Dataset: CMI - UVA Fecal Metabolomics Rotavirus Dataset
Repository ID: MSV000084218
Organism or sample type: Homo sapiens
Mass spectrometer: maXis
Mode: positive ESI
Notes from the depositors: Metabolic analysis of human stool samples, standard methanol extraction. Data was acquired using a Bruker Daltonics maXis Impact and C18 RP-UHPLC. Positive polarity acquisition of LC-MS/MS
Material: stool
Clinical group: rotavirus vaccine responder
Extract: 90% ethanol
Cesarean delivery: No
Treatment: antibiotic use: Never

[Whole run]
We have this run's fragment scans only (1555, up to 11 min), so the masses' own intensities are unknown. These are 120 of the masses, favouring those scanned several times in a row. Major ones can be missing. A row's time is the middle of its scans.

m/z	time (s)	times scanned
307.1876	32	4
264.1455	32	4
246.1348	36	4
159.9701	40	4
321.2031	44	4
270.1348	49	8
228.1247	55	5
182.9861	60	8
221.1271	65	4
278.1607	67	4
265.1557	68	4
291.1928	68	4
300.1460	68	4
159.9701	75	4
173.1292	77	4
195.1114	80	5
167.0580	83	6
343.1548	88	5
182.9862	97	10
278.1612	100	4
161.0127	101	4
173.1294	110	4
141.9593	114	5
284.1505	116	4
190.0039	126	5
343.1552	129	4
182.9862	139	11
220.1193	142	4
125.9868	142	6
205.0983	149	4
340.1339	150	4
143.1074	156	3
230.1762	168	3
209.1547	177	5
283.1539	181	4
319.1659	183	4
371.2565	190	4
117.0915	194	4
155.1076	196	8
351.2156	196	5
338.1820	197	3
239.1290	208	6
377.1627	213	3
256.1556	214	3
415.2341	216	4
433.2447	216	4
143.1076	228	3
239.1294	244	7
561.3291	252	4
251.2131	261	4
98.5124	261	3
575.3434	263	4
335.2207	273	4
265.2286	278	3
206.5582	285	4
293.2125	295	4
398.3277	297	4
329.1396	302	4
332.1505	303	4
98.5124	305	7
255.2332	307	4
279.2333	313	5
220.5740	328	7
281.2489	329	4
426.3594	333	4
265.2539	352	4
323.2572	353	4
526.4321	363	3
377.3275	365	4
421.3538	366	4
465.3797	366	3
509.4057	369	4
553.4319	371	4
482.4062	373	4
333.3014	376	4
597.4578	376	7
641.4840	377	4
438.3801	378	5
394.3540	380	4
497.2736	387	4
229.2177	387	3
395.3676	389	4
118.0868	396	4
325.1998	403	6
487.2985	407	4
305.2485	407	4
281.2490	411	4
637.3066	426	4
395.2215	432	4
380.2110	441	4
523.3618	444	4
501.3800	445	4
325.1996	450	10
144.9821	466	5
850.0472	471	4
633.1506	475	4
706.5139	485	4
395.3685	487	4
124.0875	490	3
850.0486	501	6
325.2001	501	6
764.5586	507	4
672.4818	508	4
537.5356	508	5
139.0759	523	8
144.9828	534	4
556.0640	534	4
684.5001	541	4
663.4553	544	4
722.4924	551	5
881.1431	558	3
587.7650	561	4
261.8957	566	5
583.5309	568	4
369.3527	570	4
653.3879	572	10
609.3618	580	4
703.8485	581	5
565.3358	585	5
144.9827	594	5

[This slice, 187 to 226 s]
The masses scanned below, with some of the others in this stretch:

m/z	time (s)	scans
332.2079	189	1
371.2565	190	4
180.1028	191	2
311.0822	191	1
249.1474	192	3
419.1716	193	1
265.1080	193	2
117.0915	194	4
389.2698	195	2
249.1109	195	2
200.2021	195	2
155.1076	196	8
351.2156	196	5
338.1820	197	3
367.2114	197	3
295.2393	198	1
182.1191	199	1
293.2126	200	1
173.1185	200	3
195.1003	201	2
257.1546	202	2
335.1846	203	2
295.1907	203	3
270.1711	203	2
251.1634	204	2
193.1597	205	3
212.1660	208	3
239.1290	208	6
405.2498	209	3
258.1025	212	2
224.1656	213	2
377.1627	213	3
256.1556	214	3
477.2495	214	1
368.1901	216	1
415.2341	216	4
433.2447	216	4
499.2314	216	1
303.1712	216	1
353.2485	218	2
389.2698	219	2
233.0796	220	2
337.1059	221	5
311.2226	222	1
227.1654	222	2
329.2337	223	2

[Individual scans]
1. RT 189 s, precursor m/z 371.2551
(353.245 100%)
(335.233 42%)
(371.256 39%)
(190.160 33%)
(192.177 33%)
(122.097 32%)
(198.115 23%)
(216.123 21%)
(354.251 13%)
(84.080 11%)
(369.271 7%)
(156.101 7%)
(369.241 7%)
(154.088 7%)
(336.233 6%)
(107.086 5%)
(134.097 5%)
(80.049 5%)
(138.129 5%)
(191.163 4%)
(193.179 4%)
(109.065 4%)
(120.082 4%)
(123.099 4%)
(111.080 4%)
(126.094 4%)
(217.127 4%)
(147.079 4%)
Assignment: Mass differences fit H2O to 353.245, 2 H2O to 335.233. Fragments: 353.245 C19H33N2O4+, 335.233 C19H31N2O3+, 216.123 C10H18NO4+, 190.160 C13H20N+, 122.097 C8H12N+, 84.080 C5H10N+. C19H35N2O5+; most likely C19H34N2O5 as [M+H]+. No structure assigned.

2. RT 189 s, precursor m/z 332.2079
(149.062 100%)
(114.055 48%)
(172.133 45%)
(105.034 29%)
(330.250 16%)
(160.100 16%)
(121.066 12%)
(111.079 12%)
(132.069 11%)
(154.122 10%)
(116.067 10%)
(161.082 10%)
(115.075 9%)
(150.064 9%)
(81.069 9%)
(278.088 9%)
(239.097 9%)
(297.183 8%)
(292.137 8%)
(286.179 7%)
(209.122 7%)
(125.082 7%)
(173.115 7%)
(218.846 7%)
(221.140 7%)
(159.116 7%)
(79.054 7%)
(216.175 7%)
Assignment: Fragments with one fitting formula: 161.082 C7H13O4+, 125.082 C5H9N4+, 121.066 C8H9O+, 114.055 C5H8NO2+.

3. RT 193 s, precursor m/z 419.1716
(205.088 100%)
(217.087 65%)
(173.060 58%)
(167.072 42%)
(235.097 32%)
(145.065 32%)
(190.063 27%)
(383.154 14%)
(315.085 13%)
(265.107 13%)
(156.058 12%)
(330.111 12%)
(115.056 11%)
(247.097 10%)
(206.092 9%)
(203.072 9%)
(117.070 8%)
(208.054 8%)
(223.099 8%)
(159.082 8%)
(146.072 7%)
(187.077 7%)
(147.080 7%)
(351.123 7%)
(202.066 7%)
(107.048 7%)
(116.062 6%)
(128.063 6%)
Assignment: Fragments: 235.097 C13H15O4+, 217.087 C13H13O3+, 173.060 C11H9O2+, 167.072 C9H11O3+, 145.065 C10H9O+, 115.056 C9H7+. Tentatively syringaresinol, COc1cc(C2OCC3C(c4cc(OC)c(O)c(OC)c4)OCC23)cc(OC)c1O (C22H26O8, [M+H]+). Class: Furanoid lignans.
Possible structures for C22H26O8 [M+H]+ (probability): syringaresinol, COc1cc(C2OCC3C(c4cc(OC)c(O)c(OC)c4)OCC23)cc(OC)c1O: 0.68 | COc1cc(O)cc(OC)c1C1OCC2C(c3c(OC)cc(O)cc3OC)OCC12: 0.05 | other: 0.27

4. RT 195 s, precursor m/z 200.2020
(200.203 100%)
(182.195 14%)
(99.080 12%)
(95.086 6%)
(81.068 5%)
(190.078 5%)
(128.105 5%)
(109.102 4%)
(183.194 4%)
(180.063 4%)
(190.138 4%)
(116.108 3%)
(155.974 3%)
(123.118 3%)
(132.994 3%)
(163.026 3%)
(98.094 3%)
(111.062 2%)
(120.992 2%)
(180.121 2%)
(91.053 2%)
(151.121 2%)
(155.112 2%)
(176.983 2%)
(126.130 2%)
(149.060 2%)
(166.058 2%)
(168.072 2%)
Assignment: Assigned ions: 109.102 C8H13+, 99.080 C6H11O+, 95.086 C7H11+. Best ion formula, uncertain: C12H26NO+.

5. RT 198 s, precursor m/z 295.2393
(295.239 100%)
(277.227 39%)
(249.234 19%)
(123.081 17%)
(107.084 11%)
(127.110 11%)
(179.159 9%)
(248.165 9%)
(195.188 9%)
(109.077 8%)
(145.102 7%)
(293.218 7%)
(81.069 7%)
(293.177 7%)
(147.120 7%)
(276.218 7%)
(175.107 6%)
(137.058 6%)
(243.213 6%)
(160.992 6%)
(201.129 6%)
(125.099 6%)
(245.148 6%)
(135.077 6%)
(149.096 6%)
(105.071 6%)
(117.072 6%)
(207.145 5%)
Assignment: Mass differences fit CH2O2 to 249.234. Assigned ions: 249.234 C16H29N2+, 123.081 C8H11O+. Best ion formula, uncertain: C17H31N2O2+.

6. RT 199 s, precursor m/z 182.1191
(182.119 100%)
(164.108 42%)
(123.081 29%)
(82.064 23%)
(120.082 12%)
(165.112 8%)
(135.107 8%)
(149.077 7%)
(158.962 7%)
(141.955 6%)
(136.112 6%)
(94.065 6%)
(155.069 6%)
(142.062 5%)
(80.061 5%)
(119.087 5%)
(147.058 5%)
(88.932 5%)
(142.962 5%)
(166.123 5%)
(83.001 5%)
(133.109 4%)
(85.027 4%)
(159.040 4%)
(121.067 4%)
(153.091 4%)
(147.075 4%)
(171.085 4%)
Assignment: Mass differences fit H2O to 164.108, CH2O2 to 136.112. Best ion formula, uncertain: C10H16NO2+. A better scan would help confirm this.

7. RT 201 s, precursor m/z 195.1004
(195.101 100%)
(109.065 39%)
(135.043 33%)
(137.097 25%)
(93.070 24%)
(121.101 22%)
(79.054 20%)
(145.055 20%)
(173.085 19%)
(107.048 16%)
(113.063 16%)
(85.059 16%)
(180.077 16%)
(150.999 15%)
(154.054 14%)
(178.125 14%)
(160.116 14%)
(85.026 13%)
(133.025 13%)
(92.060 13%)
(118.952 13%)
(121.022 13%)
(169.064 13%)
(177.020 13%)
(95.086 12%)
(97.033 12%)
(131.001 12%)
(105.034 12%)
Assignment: Best ion formula, uncertain: C9H16NaO3+. Another ion of the same compound would help confirm this.

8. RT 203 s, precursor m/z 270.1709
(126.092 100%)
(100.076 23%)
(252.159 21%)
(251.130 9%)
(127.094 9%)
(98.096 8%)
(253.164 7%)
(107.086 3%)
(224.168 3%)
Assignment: C14H24NO4+; most likely C14H23NO4 as [M+H]+. No structure assigned. A better scan would help confirm this.

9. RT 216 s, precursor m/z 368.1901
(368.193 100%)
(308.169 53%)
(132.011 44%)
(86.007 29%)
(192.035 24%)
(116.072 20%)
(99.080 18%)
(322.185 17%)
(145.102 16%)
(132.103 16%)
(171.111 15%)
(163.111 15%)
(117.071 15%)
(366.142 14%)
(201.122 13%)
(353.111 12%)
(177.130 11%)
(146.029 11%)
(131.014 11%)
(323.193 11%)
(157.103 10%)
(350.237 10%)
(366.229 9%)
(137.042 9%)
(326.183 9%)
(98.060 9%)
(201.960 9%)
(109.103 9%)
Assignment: Mass differences fit CH2O2 to 322.185, C2H4O2 to 308.169. Fragments with one fitting formula: 145.102 C11H13+, 132.103 C6H14NO2+, 116.072 C5H10NO2+.

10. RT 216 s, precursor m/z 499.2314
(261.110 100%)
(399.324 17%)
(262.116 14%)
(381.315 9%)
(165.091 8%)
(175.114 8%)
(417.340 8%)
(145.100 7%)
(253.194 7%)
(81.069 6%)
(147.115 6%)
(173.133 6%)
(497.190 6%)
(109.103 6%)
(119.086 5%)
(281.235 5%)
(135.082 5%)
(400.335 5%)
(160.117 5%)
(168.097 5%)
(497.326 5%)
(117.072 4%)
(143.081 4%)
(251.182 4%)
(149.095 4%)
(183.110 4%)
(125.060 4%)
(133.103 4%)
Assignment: Best ion formula, uncertain: C26H36NaO8+. A better scan would help confirm this.

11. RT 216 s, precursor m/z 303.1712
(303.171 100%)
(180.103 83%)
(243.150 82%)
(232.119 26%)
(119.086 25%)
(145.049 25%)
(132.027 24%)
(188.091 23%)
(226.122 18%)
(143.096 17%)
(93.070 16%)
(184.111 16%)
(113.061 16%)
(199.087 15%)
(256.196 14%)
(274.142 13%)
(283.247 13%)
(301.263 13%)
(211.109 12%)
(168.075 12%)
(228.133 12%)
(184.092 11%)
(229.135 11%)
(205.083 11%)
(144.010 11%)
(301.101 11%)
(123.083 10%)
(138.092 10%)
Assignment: Mass differences fit C2H4O2 to 243.150. Best ion formula, uncertain: C17H23N2O3+. A better scan would help confirm this.

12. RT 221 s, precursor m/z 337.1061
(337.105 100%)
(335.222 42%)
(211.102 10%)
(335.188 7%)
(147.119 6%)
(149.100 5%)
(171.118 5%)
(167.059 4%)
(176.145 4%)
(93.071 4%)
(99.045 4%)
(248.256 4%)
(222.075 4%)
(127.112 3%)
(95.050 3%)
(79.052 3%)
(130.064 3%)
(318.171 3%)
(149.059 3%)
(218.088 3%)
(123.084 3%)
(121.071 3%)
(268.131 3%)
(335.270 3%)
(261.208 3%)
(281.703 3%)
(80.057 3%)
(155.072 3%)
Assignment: Best ion formula, uncertain: C18H18NaO5+. A better scan would help confirm this.

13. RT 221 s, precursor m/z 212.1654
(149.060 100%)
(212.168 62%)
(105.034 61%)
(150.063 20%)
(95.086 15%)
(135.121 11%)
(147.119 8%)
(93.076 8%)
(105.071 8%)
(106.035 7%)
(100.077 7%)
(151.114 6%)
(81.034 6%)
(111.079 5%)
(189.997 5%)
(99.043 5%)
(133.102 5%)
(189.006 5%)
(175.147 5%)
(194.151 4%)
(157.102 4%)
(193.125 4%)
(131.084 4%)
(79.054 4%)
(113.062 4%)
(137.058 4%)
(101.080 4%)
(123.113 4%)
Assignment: Fragments with one fitting formula: 95.086 C7H11+, 81.034 C5H5O+.

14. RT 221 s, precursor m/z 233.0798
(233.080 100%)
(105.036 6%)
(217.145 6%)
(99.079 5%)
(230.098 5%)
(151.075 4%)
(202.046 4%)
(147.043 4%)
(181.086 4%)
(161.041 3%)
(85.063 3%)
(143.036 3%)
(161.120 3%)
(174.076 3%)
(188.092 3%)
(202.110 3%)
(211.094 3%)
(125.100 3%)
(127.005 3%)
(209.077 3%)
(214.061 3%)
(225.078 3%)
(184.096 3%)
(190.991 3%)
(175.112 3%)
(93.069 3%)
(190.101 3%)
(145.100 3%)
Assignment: Best ion formula, uncertain: C11H14NaO4+. A better scan would help confirm this.

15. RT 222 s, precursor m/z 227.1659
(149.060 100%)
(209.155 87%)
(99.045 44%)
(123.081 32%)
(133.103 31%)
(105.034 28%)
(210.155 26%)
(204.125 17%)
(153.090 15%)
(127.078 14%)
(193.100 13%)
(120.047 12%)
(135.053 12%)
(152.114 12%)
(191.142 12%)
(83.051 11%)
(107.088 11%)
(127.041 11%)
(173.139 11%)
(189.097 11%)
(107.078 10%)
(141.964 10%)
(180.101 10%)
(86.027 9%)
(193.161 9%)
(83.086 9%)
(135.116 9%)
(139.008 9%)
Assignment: Mass differences fit H2O to 209.155. Composition C13H23O3+; not identified further. A better scan would help confirm this.

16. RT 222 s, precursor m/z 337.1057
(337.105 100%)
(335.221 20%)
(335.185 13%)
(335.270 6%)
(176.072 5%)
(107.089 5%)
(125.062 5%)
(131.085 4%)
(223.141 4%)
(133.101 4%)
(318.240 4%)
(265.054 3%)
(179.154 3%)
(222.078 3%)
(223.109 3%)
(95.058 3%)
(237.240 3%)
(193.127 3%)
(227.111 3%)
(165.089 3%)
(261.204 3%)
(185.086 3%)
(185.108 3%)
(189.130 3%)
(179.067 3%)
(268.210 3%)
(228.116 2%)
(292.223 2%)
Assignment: Best ion formula, uncertain: C18H18NaO5+. A better scan would help confirm this.

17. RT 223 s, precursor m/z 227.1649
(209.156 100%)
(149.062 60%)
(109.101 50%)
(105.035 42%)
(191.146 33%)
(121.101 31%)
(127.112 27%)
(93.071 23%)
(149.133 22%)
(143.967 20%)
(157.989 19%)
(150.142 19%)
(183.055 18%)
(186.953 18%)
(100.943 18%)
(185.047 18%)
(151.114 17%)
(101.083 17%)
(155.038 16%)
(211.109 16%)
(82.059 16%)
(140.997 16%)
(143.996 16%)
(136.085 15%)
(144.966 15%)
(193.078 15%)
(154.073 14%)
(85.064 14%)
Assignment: Peaks explained: 121.101 C9H13+, 109.101 C8H13+, 105.035 C7H5O+. C13H23O3+; most likely C13H22O3 as [M+H]+. No structure assigned.

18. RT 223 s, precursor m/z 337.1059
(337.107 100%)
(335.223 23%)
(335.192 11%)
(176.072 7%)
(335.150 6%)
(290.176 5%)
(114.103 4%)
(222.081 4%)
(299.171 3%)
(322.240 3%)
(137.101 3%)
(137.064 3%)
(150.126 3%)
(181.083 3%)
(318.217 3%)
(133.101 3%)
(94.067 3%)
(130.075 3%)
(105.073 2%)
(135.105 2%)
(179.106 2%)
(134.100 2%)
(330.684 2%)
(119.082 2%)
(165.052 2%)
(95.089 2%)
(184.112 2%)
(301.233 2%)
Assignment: Best ion formula, uncertain: C18H18NaO5+. A better scan would help confirm this.

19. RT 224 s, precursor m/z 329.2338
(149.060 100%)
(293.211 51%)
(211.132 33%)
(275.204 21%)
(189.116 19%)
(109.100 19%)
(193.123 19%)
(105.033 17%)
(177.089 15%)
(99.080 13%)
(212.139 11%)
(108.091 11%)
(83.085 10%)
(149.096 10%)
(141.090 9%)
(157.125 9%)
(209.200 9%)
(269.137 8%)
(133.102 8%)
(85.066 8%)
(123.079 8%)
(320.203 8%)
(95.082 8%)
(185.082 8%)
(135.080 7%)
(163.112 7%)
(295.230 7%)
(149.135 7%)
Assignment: Fragment formulas: 149.060 C9H9O2+, 105.033 C7H5O+, 99.080 C6H11O+. Best ion formula, uncertain: C18H33O5+.

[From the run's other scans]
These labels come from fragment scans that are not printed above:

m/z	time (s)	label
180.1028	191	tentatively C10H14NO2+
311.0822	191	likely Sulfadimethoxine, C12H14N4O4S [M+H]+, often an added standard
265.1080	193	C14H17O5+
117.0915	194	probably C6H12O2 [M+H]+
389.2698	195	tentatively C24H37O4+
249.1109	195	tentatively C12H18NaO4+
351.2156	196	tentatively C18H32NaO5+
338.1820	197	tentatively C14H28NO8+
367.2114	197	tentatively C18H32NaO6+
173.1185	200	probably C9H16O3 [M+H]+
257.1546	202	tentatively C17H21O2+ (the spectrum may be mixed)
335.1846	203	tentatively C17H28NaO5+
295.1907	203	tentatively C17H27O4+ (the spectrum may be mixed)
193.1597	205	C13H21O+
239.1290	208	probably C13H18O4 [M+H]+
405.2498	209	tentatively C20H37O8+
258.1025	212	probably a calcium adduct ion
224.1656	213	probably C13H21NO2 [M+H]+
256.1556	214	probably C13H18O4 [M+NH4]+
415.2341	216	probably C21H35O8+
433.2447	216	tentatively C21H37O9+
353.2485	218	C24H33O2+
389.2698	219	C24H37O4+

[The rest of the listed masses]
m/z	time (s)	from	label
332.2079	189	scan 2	unknown
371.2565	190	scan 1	probably C19H34N2O5 [M+H]+
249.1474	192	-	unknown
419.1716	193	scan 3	tentatively syringaresinol, C22H26O8 [M+H]+
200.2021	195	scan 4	tentatively C12H26NO+
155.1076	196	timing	probably [M+H-H2O]+ of the molecule that gives 173.1185 (C9H16O3)
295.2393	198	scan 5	tentatively C17H31N2O2+
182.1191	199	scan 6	tentatively C10H16NO2+
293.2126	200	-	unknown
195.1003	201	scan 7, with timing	probably [M+Na]+ of the molecule that gives 173.1185 (C9H16O3)
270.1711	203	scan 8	probably C14H23NO4 [M+H]+
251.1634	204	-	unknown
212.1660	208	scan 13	unknown
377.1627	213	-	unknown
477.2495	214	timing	probably [2M+H]+ of the molecule that gives 256.1556 (C13H18O4)
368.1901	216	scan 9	unknown
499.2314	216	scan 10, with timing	probably [2M+Na]+ of the molecule that gives 256.1556 (C13H18O4)
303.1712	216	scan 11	tentatively C17H23N2O3+
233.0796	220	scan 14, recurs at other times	tentatively C11H14NaO4+ (perhaps background, or a peak's tail)
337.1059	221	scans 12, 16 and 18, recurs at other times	tentatively C18H18NaO5+ (perhaps background, or a peak's tail)
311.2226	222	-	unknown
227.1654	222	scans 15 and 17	probably C13H22O3 [M+H]+
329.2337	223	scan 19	tentatively C18H33O5+

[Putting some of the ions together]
- At 200 s, 3 masses probably come from one molecule, C9H16O3: 173.1185 [M+H]+, 195.1003 [M+Na]+ and 155.1076 [M+H-H2O]+.
- At 214 s, 3 masses probably come from one molecule, C13H18O4: 256.1556 [M+NH4]+, 477.2495 [2M+H]+ and 499.2314 [2M+Na]+.